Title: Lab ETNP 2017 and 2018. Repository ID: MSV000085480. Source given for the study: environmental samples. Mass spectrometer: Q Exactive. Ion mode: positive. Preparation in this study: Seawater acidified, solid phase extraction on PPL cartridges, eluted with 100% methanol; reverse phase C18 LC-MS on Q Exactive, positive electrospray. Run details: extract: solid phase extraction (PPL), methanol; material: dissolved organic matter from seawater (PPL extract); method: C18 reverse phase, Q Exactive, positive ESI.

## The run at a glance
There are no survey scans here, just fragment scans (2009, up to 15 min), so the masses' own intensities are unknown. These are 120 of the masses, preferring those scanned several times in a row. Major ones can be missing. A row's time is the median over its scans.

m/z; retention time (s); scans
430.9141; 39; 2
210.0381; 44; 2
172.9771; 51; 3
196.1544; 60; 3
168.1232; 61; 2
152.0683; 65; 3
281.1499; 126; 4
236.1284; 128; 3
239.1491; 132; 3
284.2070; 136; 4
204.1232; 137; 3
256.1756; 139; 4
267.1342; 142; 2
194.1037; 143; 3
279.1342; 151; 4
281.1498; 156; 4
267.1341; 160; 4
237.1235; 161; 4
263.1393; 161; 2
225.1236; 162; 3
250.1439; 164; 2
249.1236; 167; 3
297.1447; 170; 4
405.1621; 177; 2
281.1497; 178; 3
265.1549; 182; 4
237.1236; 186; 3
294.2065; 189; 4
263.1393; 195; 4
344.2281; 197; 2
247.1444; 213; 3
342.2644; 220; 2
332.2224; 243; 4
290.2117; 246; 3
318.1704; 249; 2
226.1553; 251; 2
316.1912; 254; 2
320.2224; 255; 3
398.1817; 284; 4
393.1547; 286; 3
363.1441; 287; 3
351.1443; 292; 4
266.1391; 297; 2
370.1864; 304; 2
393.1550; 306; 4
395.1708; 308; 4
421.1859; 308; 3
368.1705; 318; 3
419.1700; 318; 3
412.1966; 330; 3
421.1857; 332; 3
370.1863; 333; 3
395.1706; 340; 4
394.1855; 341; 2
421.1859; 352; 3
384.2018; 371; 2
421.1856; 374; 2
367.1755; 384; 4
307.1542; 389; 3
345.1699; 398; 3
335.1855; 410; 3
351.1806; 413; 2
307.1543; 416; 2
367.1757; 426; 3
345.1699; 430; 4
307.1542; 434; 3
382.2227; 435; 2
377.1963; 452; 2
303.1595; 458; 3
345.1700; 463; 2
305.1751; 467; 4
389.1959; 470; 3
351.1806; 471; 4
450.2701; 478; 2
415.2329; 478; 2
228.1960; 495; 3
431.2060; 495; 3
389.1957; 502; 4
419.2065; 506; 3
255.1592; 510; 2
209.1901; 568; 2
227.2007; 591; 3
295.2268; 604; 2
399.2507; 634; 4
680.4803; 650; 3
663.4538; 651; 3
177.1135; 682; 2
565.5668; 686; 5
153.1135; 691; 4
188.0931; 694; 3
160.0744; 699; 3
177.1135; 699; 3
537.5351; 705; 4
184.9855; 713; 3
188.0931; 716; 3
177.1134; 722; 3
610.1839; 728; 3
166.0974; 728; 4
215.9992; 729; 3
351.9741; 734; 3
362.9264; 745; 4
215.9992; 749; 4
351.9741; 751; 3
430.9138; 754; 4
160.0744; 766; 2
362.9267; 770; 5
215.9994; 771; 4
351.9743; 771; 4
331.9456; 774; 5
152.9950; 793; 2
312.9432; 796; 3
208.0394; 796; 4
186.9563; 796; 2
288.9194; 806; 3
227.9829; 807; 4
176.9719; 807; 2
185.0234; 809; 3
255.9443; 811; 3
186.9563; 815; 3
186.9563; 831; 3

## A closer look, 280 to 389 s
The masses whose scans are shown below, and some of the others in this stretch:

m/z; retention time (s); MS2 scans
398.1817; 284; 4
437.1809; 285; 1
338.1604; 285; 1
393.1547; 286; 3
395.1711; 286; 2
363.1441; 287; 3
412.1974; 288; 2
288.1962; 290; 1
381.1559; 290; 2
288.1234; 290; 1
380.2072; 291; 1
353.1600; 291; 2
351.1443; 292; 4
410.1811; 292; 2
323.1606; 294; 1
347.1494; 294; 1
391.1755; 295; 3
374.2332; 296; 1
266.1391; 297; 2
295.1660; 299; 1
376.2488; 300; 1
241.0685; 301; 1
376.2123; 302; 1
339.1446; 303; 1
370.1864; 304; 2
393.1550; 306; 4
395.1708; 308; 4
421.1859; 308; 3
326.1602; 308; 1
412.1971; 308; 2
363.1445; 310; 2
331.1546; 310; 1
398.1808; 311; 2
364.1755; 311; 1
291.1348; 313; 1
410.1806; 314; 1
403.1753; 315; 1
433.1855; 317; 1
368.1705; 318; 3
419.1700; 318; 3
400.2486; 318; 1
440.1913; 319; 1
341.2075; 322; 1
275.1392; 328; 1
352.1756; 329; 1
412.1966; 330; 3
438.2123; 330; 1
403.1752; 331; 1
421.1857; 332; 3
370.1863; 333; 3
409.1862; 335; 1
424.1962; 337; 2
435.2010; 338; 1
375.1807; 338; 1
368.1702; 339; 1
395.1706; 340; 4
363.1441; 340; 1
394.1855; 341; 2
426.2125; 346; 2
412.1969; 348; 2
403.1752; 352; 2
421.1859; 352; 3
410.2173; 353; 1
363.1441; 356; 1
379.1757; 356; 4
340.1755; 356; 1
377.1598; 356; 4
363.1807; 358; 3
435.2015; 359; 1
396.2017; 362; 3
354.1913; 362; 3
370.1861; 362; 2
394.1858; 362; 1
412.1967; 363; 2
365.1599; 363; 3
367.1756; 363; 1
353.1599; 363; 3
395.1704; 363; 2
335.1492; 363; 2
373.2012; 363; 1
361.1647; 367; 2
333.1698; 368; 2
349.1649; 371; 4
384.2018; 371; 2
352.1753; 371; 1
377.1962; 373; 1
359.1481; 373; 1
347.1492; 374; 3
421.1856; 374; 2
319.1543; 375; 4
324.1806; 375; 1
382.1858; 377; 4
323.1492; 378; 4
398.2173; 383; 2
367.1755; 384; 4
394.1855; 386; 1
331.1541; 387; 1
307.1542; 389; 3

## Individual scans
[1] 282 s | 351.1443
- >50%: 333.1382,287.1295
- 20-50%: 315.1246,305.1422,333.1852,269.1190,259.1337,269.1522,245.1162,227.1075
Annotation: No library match. No formula scored well. Neutral losses: CH2O2 + H2O to 287.1295.

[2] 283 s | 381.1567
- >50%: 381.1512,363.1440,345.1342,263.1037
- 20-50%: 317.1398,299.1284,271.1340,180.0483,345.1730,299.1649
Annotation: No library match. No formula scored well. Neutral losses: CH2O2 + H2O to 317.1398.

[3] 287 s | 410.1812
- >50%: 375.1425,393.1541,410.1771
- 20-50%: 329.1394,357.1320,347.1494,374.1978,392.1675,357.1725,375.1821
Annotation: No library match. No formula scored well. Neutral losses: NH3 to 393.1541.

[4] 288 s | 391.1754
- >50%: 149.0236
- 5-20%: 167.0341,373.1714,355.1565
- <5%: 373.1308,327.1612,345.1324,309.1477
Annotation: C21H27O7+; most likely C21H26O7 as [M+H]+. No structure assigned. Confidence 0.75.
Ranked candidates for C21H26O7 [M+H]+:
- Salvinorin B, COC(=O)C1CC(O)C(=O)C2C1(C)CCC1C(=O)OC(c3ccoc3)CC12C 0.24
- C=C1CC23CC1(O)CCC2C12C=COC(O1)C(C)(C(=O)OC)C2C3C(=O)OC 0.10
- CCOC(=O)C1CC(O)CC2C1C1CC3(OC(c4ccoc4)CC23C)C(=O)O1 0.06
- other 0.60
Peaks:
- 167.0341 C8H7O4+
- 149.0236 C8H5O3+

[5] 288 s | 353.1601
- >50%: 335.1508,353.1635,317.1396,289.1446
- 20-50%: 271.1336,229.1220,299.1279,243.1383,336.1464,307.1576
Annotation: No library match. No formula scored well. Neutral losses: H2O to 335.1508, 2 H2O to 317.1396, 3 H2O to 299.1279, CH2O2 + H2O to 289.1446.

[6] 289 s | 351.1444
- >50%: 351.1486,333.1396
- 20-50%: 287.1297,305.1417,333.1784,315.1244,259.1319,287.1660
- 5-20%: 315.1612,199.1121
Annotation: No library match. No formula scored well. Neutral losses: 2 H2O to 315.1244.

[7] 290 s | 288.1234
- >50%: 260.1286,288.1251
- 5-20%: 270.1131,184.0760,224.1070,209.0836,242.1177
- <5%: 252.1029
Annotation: C16H18NO4+; most likely C16H17NO4 as [M+H]+. No structure assigned. Confidence 0.73.
Peaks:
- 288.1251 C16H18NO4+ (precursor)
- 270.1131 C16H16NO3+ (loss of H2O)
- 260.1286 C15H18NO3+ (loss of CO)
- 242.1177 C15H16NO2+ (loss of CH2O2)
- 224.1070 C15H14NO+ (loss of CH2O2 + H2O)
- 184.0760 C12H10NO+

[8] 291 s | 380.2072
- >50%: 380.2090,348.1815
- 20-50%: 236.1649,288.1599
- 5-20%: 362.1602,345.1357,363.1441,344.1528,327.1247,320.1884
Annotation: Best ion formula, uncertain: C20H30NO6+. Confidence 0.66.
Peaks:
- 380.2090 C20H30NO6+ (precursor)
- 348.1815 C19H26NO5+ (loss of CH4O)
- 288.1599 C17H22NO3+ (loss of C3H8O3)
- 236.1649 C14H22NO2+

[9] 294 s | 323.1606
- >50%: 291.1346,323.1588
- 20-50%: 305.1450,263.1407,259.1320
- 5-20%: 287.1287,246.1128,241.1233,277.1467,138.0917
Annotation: Best ion formula, uncertain: C16H23N2O5+. Confidence 0.89.
Peaks:
- 323.1588 C16H23N2O5+ (precursor)
- 291.1346 C15H19N2O4+ (loss of CH4O)
- 246.1128 C14H16NO3+ (loss of C2H7NO2)
- 138.0917 C8H12NO+

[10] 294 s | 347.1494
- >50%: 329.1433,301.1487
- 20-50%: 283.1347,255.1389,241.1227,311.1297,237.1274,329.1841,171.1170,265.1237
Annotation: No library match. No formula scored well. Neutral losses: C6H8O6 to 171.1170. Fragments with one fitting formula: 171.1170 C13H15+.

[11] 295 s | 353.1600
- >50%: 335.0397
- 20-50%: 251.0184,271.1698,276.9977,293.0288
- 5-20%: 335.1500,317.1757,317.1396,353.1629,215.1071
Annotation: Best ion formula, uncertain: C18H25O7+. Some main peaks are unassigned, so the spectrum may be mixed.

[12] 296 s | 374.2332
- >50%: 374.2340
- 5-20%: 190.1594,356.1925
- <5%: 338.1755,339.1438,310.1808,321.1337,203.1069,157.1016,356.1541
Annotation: Best ion formula, uncertain: C22H32NO4+.

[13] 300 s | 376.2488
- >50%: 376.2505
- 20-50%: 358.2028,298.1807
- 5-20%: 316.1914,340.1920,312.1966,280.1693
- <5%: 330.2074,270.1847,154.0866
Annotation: Best ion formula, uncertain: C22H34NO4+.

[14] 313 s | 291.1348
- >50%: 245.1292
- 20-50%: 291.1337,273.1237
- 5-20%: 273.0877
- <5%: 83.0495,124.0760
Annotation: C15H19N2O4+; most likely C15H18N2O4 as [M+H]+. No structure assigned. Confidence 0.86.
Peaks:
- 291.1337 C15H19N2O4+ (precursor)
- 273.1237 C15H17N2O3+ (loss of H2O)
- 245.1292 C14H17N2O2+ (loss of CH2O2)
- 124.0760 C7H10NO+
- 83.0495 C5H7O+

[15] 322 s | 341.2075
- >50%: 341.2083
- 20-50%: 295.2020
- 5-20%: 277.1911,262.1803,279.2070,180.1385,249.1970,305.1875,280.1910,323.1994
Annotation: C17H29N2O5+; most likely C17H28N2O5 as [M+H]+. No structure assigned. Confidence 0.80.
Peaks:
- 341.2083 C17H29N2O5+ (precursor)
- 295.2020 C16H27N2O3+ (loss of CH2O2)
- 280.1910 C16H26NO3+ (loss of CH3NO2)
- 279.2070 C16H27N2O2+ (loss of CH2O3)
- 277.1911 C16H25N2O2+ (loss of CH2O2 + H2O)
- 262.1803 C16H24NO2+ (loss of CH5NO3)
- 249.1970 C15H25N2O+ (loss of C2H4O4)
- 180.1385 C11H18NO+

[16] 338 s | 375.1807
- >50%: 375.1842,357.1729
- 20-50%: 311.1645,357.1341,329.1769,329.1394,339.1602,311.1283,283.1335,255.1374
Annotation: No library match. No formula scored well. Neutral losses: 2 H2O to 339.1602, C2H6O to 329.1394, CH2O2 + H2O to 311.1645.

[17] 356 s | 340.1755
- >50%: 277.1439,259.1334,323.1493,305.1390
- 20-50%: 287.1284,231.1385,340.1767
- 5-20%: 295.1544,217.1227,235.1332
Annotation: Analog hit: Ambrosic acid | C=C(C(=O)O)C1CC2(C)C(=O)CCC23OC1CC3C | [M+NH4]+ | delta +58.0055 | +C2H2O2. Formula C17H22O6, [M+NH4]+. Treat the relationship as a lead only.
Peaks:
- 340.1767 C17H26NO6+ (precursor)
- 323.1493 C17H23O6+ (loss of NH3)
- 305.1390 C17H21O5+ (loss of H2O + NH3)
- 287.1284 C17H19O4+ (loss of 2 H2O + NH3)
- 277.1439 C16H21O4+ (loss of CH5NO2)
- 259.1334 C16H19O3+
- 235.1332 C14H19O3+
- 231.1385 C15H19O2+
- 217.1227 C14H17O2+

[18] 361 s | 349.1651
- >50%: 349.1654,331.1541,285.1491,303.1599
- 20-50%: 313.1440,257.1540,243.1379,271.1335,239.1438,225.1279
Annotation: Ion formula C19H25O6+; adduct and structure open. Confidence 1.00.
Peaks:
- 349.1654 C19H25O6+ (precursor)
- 331.1541 C19H23O5+ (loss of H2O)
- 313.1440 C19H21O4+ (loss of 2 H2O)
- 303.1599 C18H23O4+ (loss of CH2O2)
- 285.1491 C18H21O3+ (loss of CH2O2 + H2O)
- 271.1335 C17H19O3+ (loss of C2H6O3)
- 257.1540 C17H21O2+ (loss of C2H4O4)
- 243.1379 C16H19O2+
- 239.1438 C17H19O+
- 225.1279 C16H17O+

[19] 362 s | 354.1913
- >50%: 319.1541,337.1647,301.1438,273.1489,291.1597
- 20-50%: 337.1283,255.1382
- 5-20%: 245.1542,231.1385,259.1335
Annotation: C18H28NO6+; most likely C18H24O6 as [M+NH4]+. No structure assigned. Confidence 0.99.
Peaks:
- 337.1647 C18H25O6+ (loss of NH3)
- 319.1541 C18H23O5+ (loss of H2O + NH3)
- 301.1438 C18H21O4+ (loss of 2 H2O + NH3)
- 291.1597 C17H23O4+ (loss of CH5NO2)
- 273.1489 C17H21O3+
- 259.1335 C16H19O3+
- 255.1382 C17H19O2+
- 245.1542 C16H21O2+
- 231.1385 C15H19O2+

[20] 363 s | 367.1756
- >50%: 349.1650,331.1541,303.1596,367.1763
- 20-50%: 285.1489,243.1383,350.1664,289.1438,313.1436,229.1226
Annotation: Ion formula C19H27O7+; adduct and structure open. Confidence 1.00.
Peaks:
- 367.1763 C19H27O7+ (precursor)
- 349.1650 C19H25O6+ (loss of H2O)
- 331.1541 C19H23O5+ (loss of 2 H2O)
- 313.1436 C19H21O4+ (loss of 3 H2O)
- 303.1596 C18H23O4+ (loss of CH2O2 + H2O)
- 289.1438 C17H21O4+ (loss of C2H6O3)
- 285.1489 C18H21O3+
- 243.1383 C16H19O2+
- 229.1226 C15H17O2+

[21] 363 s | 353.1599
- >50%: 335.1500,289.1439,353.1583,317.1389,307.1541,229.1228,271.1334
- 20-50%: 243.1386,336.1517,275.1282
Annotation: Ion formula C18H25O7+; adduct and structure open. Confidence 1.00.
Peaks:
- 353.1583 C18H25O7+ (precursor)
- 335.1500 C18H23O6+ (loss of H2O)
- 317.1389 C18H21O5+ (loss of 2 H2O)
- 307.1541 C17H23O5+ (loss of CH2O2)
- 289.1439 C17H21O4+ (loss of CH2O2 + H2O)
- 275.1282 C16H19O4+ (loss of C2H6O3)
- 271.1334 C17H19O3+
- 243.1386 C16H19O2+
- 229.1228 C15H17O2+

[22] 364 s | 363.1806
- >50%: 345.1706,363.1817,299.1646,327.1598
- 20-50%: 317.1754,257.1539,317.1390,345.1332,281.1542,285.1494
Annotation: C20H27O6+; most likely C20H26O6 as [M+H]+. No structure assigned. Confidence 0.91.
Peaks:
- 363.1817 C20H27O6+ (precursor)
- 345.1706 C20H25O5+ (loss of H2O)
- 327.1598 C20H23O4+ (loss of 2 H2O)
- 317.1754 C19H25O4+ (loss of CH2O2)
- 317.1390 C18H21O5+ (loss of C2H6O)
- 299.1646 C19H23O3+ (loss of CH2O2 + H2O)
- 285.1494 C18H21O3+ (loss of C2H6O3)
- 281.1542 C19H21O2+
- 257.1539 C17H21O2+

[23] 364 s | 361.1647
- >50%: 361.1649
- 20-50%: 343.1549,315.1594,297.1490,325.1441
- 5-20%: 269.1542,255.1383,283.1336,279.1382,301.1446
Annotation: Ion formula C20H25O6+; adduct and structure open. Confidence 1.00.
Peaks:
- 361.1649 C20H25O6+ (precursor)
- 343.1549 C20H23O5+ (loss of H2O)
- 325.1441 C20H21O4+ (loss of 2 H2O)
- 315.1594 C19H23O4+ (loss of CH2O2)
- 301.1446 C18H21O4+ (loss of C2H4O2)
- 297.1490 C19H21O3+ (loss of CH2O2 + H2O)
- 283.1336 C18H19O3+ (loss of C2H6O3)
- 279.1382 C19H19O2+
- 269.1542 C18H21O2+ (loss of C2H4O4)
- 255.1383 C17H19O2+

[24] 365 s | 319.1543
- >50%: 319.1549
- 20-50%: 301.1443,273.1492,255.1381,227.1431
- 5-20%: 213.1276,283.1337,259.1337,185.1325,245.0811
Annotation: Ion formula C18H23O5+; adduct and structure open. Possibly formed in the source. Confidence 1.00.
Peaks:
- 319.1549 C18H23O5+ (precursor)
- 301.1443 C18H21O4+ (loss of H2O)
- 283.1337 C18H19O3+ (loss of 2 H2O)
- 273.1492 C17H21O3+ (loss of CH2O2)
- 259.1337 C16H19O3+ (loss of C2H4O2)
- 255.1381 C17H19O2+ (loss of CH2O2 + H2O)
- 245.0811 C14H13O4+ (loss of C4H10O)
- 227.1431 C16H19O+ (loss of C2H4O4)
- 213.1276 C15H17O+
- 185.1325 C14H17+

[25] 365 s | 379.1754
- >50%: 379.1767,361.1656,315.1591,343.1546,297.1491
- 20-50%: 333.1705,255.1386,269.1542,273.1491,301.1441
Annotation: Ion formula C20H27O7+; adduct and structure open. Confidence 1.00.
Peaks:
- 379.1767 C20H27O7+ (precursor)
- 361.1656 C20H25O6+ (loss of H2O)
- 343.1546 C20H23O5+ (loss of 2 H2O)
- 333.1705 C19H25O5+ (loss of CH2O2)
- 315.1591 C19H23O4+ (loss of CH2O2 + H2O)
- 301.1441 C18H21O4+ (loss of C2H6O3)
- 297.1491 C19H21O3+
- 273.1491 C17H21O3+
- 269.1542 C18H21O2+
- 255.1386 C17H19O2+

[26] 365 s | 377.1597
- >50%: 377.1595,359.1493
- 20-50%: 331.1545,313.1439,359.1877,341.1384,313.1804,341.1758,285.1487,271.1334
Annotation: Ion formula C20H25O7+; adduct and structure open. Confidence 1.00.
Peaks:
- 377.1595 C20H25O7+ (precursor)
- 359.1493 C20H23O6+ (loss of H2O)
- 341.1384 C20H21O5+ (loss of 2 H2O)
- 331.1545 C19H23O5+ (loss of CH2O2)
- 313.1439 C19H21O4+ (loss of CH2O2 + H2O)
- 285.1487 C18H21O3+ (loss of C2H4O4)
- 271.1334 C17H19O3+

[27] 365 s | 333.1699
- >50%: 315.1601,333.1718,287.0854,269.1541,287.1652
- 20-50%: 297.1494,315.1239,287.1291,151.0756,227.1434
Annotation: Ion formula C19H25O5+; adduct and structure open. Confidence 1.00.
Peaks:
- 333.1718 C19H25O5+ (precursor)
- 315.1601 C19H23O4+ (loss of H2O)
- 297.1494 C19H21O3+ (loss of 2 H2O)
- 287.1652 C18H23O3+ (loss of CH2O2)
- 269.1541 C18H21O2+ (loss of CH2O2 + H2O)
- 227.1434 C16H19O+
- 151.0756 C9H11O2+

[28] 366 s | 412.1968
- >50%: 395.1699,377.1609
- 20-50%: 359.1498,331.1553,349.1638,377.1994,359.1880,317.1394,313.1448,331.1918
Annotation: C20H30NO8+; most likely C20H26O8 as [M+NH4]+. No structure assigned. Confidence 0.96.
Peaks:
- 395.1699 C20H27O8+ (loss of NH3)
- 377.1609 C20H25O7+ (loss of H2O + NH3)
- 359.1498 C20H23O6+ (loss of 2 H2O + NH3)
- 349.1638 C19H25O6+ (loss of CH5NO2)
- 331.1553 C19H23O5+
- 317.1394 C18H21O5+

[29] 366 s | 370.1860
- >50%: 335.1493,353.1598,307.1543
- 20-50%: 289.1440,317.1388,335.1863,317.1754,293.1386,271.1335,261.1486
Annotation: C18H28NO7+; most likely C18H24O7 as [M+NH4]+. No structure assigned. Confidence 0.97.
Peaks:
- 353.1598 C18H25O7+ (loss of NH3)
- 335.1493 C18H23O6+ (loss of H2O + NH3)
- 317.1388 C18H21O5+ (loss of 2 H2O + NH3)
- 307.1543 C17H23O5+ (loss of CH5NO2)
- 293.1386 C16H21O5+ (loss of C2H7NO2)
- 289.1440 C17H21O4+
- 271.1335 C17H19O3+
- 261.1486 C16H21O3+

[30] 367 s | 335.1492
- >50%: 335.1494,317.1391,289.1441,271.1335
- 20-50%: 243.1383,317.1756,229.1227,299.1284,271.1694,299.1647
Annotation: Ion formula C18H23O6+; adduct and structure open. Confidence 1.00.
Peaks:
- 335.1494 C18H23O6+ (precursor)
- 317.1391 C18H21O5+ (loss of H2O)
- 299.1284 C18H19O4+ (loss of 2 H2O)
- 289.1441 C17H21O4+ (loss of CH2O2)
- 271.1335 C17H19O3+ (loss of CH2O2 + H2O)
- 243.1383 C16H19O2+ (loss of C2H4O4)
- 229.1227 C15H17O2+

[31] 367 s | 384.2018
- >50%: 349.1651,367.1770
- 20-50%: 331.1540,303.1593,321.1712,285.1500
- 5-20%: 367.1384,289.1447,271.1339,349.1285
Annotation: C19H30NO7+; most likely C19H26O7 as [M+NH4]+. No structure assigned. Confidence 0.97.
Peaks:
- 349.1651 C19H25O6+ (loss of H2O + NH3)
- 331.1540 C19H23O5+ (loss of 2 H2O + NH3)
- 303.1593 C18H23O4+
- 271.1339 C17H19O3+

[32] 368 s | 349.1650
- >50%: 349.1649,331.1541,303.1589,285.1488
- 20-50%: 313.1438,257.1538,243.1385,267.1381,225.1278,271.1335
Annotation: Ion formula C19H25O6+; adduct and structure open. Confidence 1.00.
Peaks:
- 349.1649 C19H25O6+ (precursor)
- 331.1541 C19H23O5+ (loss of H2O)
- 313.1438 C19H21O4+ (loss of 2 H2O)
- 303.1589 C18H23O4+ (loss of CH2O2)
- 285.1488 C18H21O3+ (loss of CH2O2 + H2O)
- 271.1335 C17H19O3+ (loss of C2H6O3)
- 267.1381 C18H19O2+
- 257.1538 C17H21O2+ (loss of C2H4O4)
- 243.1385 C16H19O2+
- 225.1278 C16H17O+

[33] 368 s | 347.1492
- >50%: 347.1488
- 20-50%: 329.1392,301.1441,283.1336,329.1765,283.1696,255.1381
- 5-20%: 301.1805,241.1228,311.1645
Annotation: Ion formula C19H23O6+; adduct and structure open. Confidence 1.00.
Peaks:
- 347.1488 C19H23O6+ (precursor)
- 329.1392 C19H21O5+ (loss of H2O)
- 301.1441 C18H21O4+ (loss of CH2O2)
- 283.1336 C18H19O3+ (loss of CH2O2 + H2O)
- 255.1381 C17H19O2+ (loss of C2H4O4)
- 241.1228 C16H17O2+

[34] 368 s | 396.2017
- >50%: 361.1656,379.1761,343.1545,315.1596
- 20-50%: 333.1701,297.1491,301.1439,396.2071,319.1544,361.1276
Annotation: C20H30NO7+; most likely C20H26O7 as [M+NH4]+. No structure assigned. Confidence 0.96.
Peaks:
- 379.1761 C20H27O7+ (loss of NH3)
- 361.1656 C20H25O6+ (loss of H2O + NH3)
- 343.1545 C20H23O5+ (loss of 2 H2O + NH3)
- 333.1701 C19H25O5+ (loss of CH5NO2)
- 319.1544 C18H23O5+ (loss of C2H7NO2)
- 315.1596 C19H23O4+
- 301.1439 C18H21O4+
- 297.1491 C19H21O3+

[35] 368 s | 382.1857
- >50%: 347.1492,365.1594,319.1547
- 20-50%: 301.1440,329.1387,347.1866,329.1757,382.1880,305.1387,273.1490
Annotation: C19H28NO7+; most likely C19H24O7 as [M+NH4]+. No structure assigned. Confidence 0.95.
Peaks:
- 382.1880 C19H28NO7+ (precursor)
- 365.1594 C19H25O7+ (loss of NH3)
- 347.1492 C19H23O6+ (loss of H2O + NH3)
- 329.1387 C19H21O5+ (loss of 2 H2O + NH3)
- 319.1547 C18H23O5+ (loss of CH5NO2)
- 305.1387 C17H21O5+ (loss of C2H7NO2)
- 301.1440 C18H21O4+
- 273.1490 C17H21O3+

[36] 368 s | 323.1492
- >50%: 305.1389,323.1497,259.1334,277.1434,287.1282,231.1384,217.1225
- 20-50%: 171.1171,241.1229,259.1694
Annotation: C17H23O6+; most likely C17H22O6 as [M+H]+. No structure assigned. Confidence 0.92.
Ranked candidates for C17H22O6 [M+H]+:
- CC1CCC23C4C(=O)OC2(OC2OC(=O)C4C2(C)C3(C)C)C1O 0.15
- CC(C)(C)C12CC3OC(=O)C4(CCCC34C13COC(=O)C3O)O2 0.07
- other 0.78
Peaks:
- 323.1497 C17H23O6+ (precursor)
- 305.1389 C17H21O5+ (loss of H2O)
- 287.1282 C17H19O4+ (loss of 2 H2O)
- 277.1434 C16H21O4+ (loss of CH2O2)
- 259.1334 C16H19O3+ (loss of CH2O2 + H2O)
- 241.1229 C16H17O2+
- 231.1384 C15H19O2+ (loss of C2H4O4)
- 217.1225 C14H17O2+
- 171.1171 C13H15+

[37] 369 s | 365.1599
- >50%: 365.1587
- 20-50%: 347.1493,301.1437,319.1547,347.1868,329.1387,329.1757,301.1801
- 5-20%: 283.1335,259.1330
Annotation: Ion formula C19H25O7+; adduct and structure open. Confidence 1.00.
Peaks:
- 365.1587 C19H25O7+ (precursor)
- 347.1493 C19H23O6+ (loss of H2O)
- 329.1387 C19H21O5+ (loss of 2 H2O)
- 319.1547 C18H23O5+ (loss of CH2O2)
- 301.1437 C18H21O4+ (loss of CH2O2 + H2O)
- 283.1335 C18H19O3+
- 259.1330 C16H19O3+

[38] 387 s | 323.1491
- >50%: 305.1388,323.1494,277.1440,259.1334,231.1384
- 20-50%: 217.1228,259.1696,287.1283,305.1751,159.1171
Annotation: C17H23O6+; most likely C17H22O6 as [M+H]+. No structure assigned. Confidence 0.90.
Peaks:
- 323.1494 C17H23O6+ (precursor)
- 305.1388 C17H21O5+ (loss of H2O)
- 287.1283 C17H19O4+ (loss of 2 H2O)
- 277.1440 C16H21O4+ (loss of CH2O2)
- 259.1334 C16H19O3+ (loss of CH2O2 + H2O)
- 231.1384 C15H19O2+ (loss of C2H4O4)
- 217.1228 C14H17O2+
- 159.1171 C12H15+

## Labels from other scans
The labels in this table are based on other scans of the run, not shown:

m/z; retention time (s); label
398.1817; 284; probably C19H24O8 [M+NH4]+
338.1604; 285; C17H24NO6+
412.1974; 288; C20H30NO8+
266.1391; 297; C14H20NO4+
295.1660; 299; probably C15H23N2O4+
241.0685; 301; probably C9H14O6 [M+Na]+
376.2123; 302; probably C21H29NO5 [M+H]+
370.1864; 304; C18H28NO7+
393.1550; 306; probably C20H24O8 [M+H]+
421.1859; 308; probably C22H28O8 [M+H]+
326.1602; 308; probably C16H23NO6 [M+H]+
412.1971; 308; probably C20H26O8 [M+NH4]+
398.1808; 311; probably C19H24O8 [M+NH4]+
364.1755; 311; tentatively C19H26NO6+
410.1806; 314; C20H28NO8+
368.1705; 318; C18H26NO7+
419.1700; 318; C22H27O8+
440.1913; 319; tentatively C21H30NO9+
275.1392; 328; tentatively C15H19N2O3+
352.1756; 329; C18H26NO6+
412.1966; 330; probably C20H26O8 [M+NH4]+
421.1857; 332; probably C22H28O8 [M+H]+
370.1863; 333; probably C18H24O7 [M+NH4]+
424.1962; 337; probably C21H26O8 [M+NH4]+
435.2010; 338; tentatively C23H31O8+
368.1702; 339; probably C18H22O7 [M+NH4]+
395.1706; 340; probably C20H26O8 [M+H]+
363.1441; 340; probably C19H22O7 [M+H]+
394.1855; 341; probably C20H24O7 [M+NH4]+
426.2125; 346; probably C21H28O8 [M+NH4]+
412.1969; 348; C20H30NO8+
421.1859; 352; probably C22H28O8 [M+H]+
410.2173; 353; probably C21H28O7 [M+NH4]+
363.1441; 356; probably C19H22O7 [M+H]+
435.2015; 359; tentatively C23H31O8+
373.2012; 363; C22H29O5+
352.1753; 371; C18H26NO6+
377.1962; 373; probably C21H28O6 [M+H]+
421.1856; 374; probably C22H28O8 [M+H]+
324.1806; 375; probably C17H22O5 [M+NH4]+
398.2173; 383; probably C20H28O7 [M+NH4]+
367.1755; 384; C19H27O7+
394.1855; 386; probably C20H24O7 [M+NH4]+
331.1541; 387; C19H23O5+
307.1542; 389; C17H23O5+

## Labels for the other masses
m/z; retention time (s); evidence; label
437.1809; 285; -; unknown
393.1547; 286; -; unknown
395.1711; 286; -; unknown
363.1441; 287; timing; probably [M+H-H2O]+ of the molecule that gives 398.1817 (C19H24O8)
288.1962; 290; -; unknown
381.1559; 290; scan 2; unknown
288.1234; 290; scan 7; probably C16H17NO4 [M+H]+
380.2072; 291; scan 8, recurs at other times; tentatively C20H30NO6+ (perhaps background, or a peak's tail)
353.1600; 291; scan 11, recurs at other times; tentatively C18H25O7+ (the spectrum may be mixed) (perhaps background, or a peak's tail)
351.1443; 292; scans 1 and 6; unknown
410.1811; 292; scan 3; unknown
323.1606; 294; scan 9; tentatively C16H23N2O5+
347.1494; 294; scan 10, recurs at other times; unknown (perhaps background, or a peak's tail)
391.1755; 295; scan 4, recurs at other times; probably C21H26O7 [M+H]+ (perhaps background, or a peak's tail)
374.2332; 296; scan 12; tentatively C22H32NO4+
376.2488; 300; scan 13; tentatively C22H34NO4+
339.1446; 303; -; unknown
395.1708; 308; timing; probably [M+H]+ of the molecule that gives 412.1971 (C20H26O8)
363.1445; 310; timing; probably [M+H-H2O]+ of the molecule that gives 398.1808 (C19H24O8)
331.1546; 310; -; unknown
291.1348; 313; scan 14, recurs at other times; probably C15H18N2O4 [M+H]+ (perhaps background, or a peak's tail)
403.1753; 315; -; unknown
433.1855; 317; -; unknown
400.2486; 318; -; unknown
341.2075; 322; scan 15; probably C17H28N2O5 [M+H]+
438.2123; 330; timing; probably [M+NH4]+ of the molecule that gives 421.1857 (C22H28O8)
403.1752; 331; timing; probably [M+H-H2O]+ of the molecule that gives 421.1857 (C22H28O8)
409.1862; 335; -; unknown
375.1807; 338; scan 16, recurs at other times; unknown (perhaps background, or a peak's tail)
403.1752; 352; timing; probably [M+H-H2O]+ of the molecule that gives 421.1859 (C22H28O8)
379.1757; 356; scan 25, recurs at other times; C20H27O7+ (perhaps background, or a peak's tail)
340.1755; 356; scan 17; probably C17H22O6 [M+NH4]+
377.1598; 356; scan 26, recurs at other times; C20H25O7+ (perhaps background, or a peak's tail)
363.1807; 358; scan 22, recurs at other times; probably C20H26O6 [M+H]+ (perhaps background, or a peak's tail)
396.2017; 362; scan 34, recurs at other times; probably C20H26O7 [M+NH4]+ (perhaps background, or a peak's tail)
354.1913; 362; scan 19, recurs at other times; probably C18H24O6 [M+NH4]+ (perhaps background, or a peak's tail)
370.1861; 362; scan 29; probably C18H24O7 [M+NH4]+
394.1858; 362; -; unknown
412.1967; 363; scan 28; probably C20H26O8 [M+NH4]+
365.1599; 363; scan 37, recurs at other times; C19H25O7+ (perhaps background, or a peak's tail)
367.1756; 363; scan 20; C19H27O7+
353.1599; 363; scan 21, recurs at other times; C18H25O7+ (perhaps background, or a peak's tail)
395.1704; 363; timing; probably [M+H]+ of the molecule that gives 412.1967 (C20H26O8)
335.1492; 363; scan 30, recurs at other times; C18H23O6+ (perhaps background, or a peak's tail)
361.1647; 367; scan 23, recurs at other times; C20H25O6+ (perhaps background, or a peak's tail)
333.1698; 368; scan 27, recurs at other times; C19H25O5+ (perhaps background, or a peak's tail)
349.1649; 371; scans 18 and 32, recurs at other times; C19H25O6+ (perhaps background, or a peak's tail)
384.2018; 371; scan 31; probably C19H26O7 [M+NH4]+
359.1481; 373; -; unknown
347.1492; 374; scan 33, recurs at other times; C19H23O6+ (perhaps background, or a peak's tail)
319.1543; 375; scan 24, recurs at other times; C18H23O5+ (perhaps background, or a peak's tail)
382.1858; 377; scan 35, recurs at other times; probably C19H24O7 [M+NH4]+ (perhaps background, or a peak's tail)
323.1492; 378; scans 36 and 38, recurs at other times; probably C17H22O6 [M+H]+ (perhaps background, or a peak's tail)

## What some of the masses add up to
- At 284 s, 2 masses probably come from one molecule, C19H24O8: 398.1817 [M+NH4]+ and 363.1441 [M+H-H2O]+.
- At 308 s, 2 masses probably come from one molecule, C20H26O8: 412.1971 [M+NH4]+ and 395.1708 [M+H]+.
- At 311 s, 2 masses probably come from one molecule, C19H24O8: 398.1808 [M+NH4]+ and 363.1445 [M+H-H2O]+.
- At 332 s, 3 masses probably come from one molecule, C22H28O8: 421.1857 [M+H]+, 438.2123 [M+NH4]+ and 403.1752 [M+H-H2O]+.
- At 352 s, 2 masses probably come from one molecule, C22H28O8: 421.1859 [M+H]+ and 403.1752 [M+H-H2O]+.
- At 363 s, 2 masses probably come from one molecule, C20H26O8: 412.1967 [M+NH4]+ and 395.1704 [M+H]+.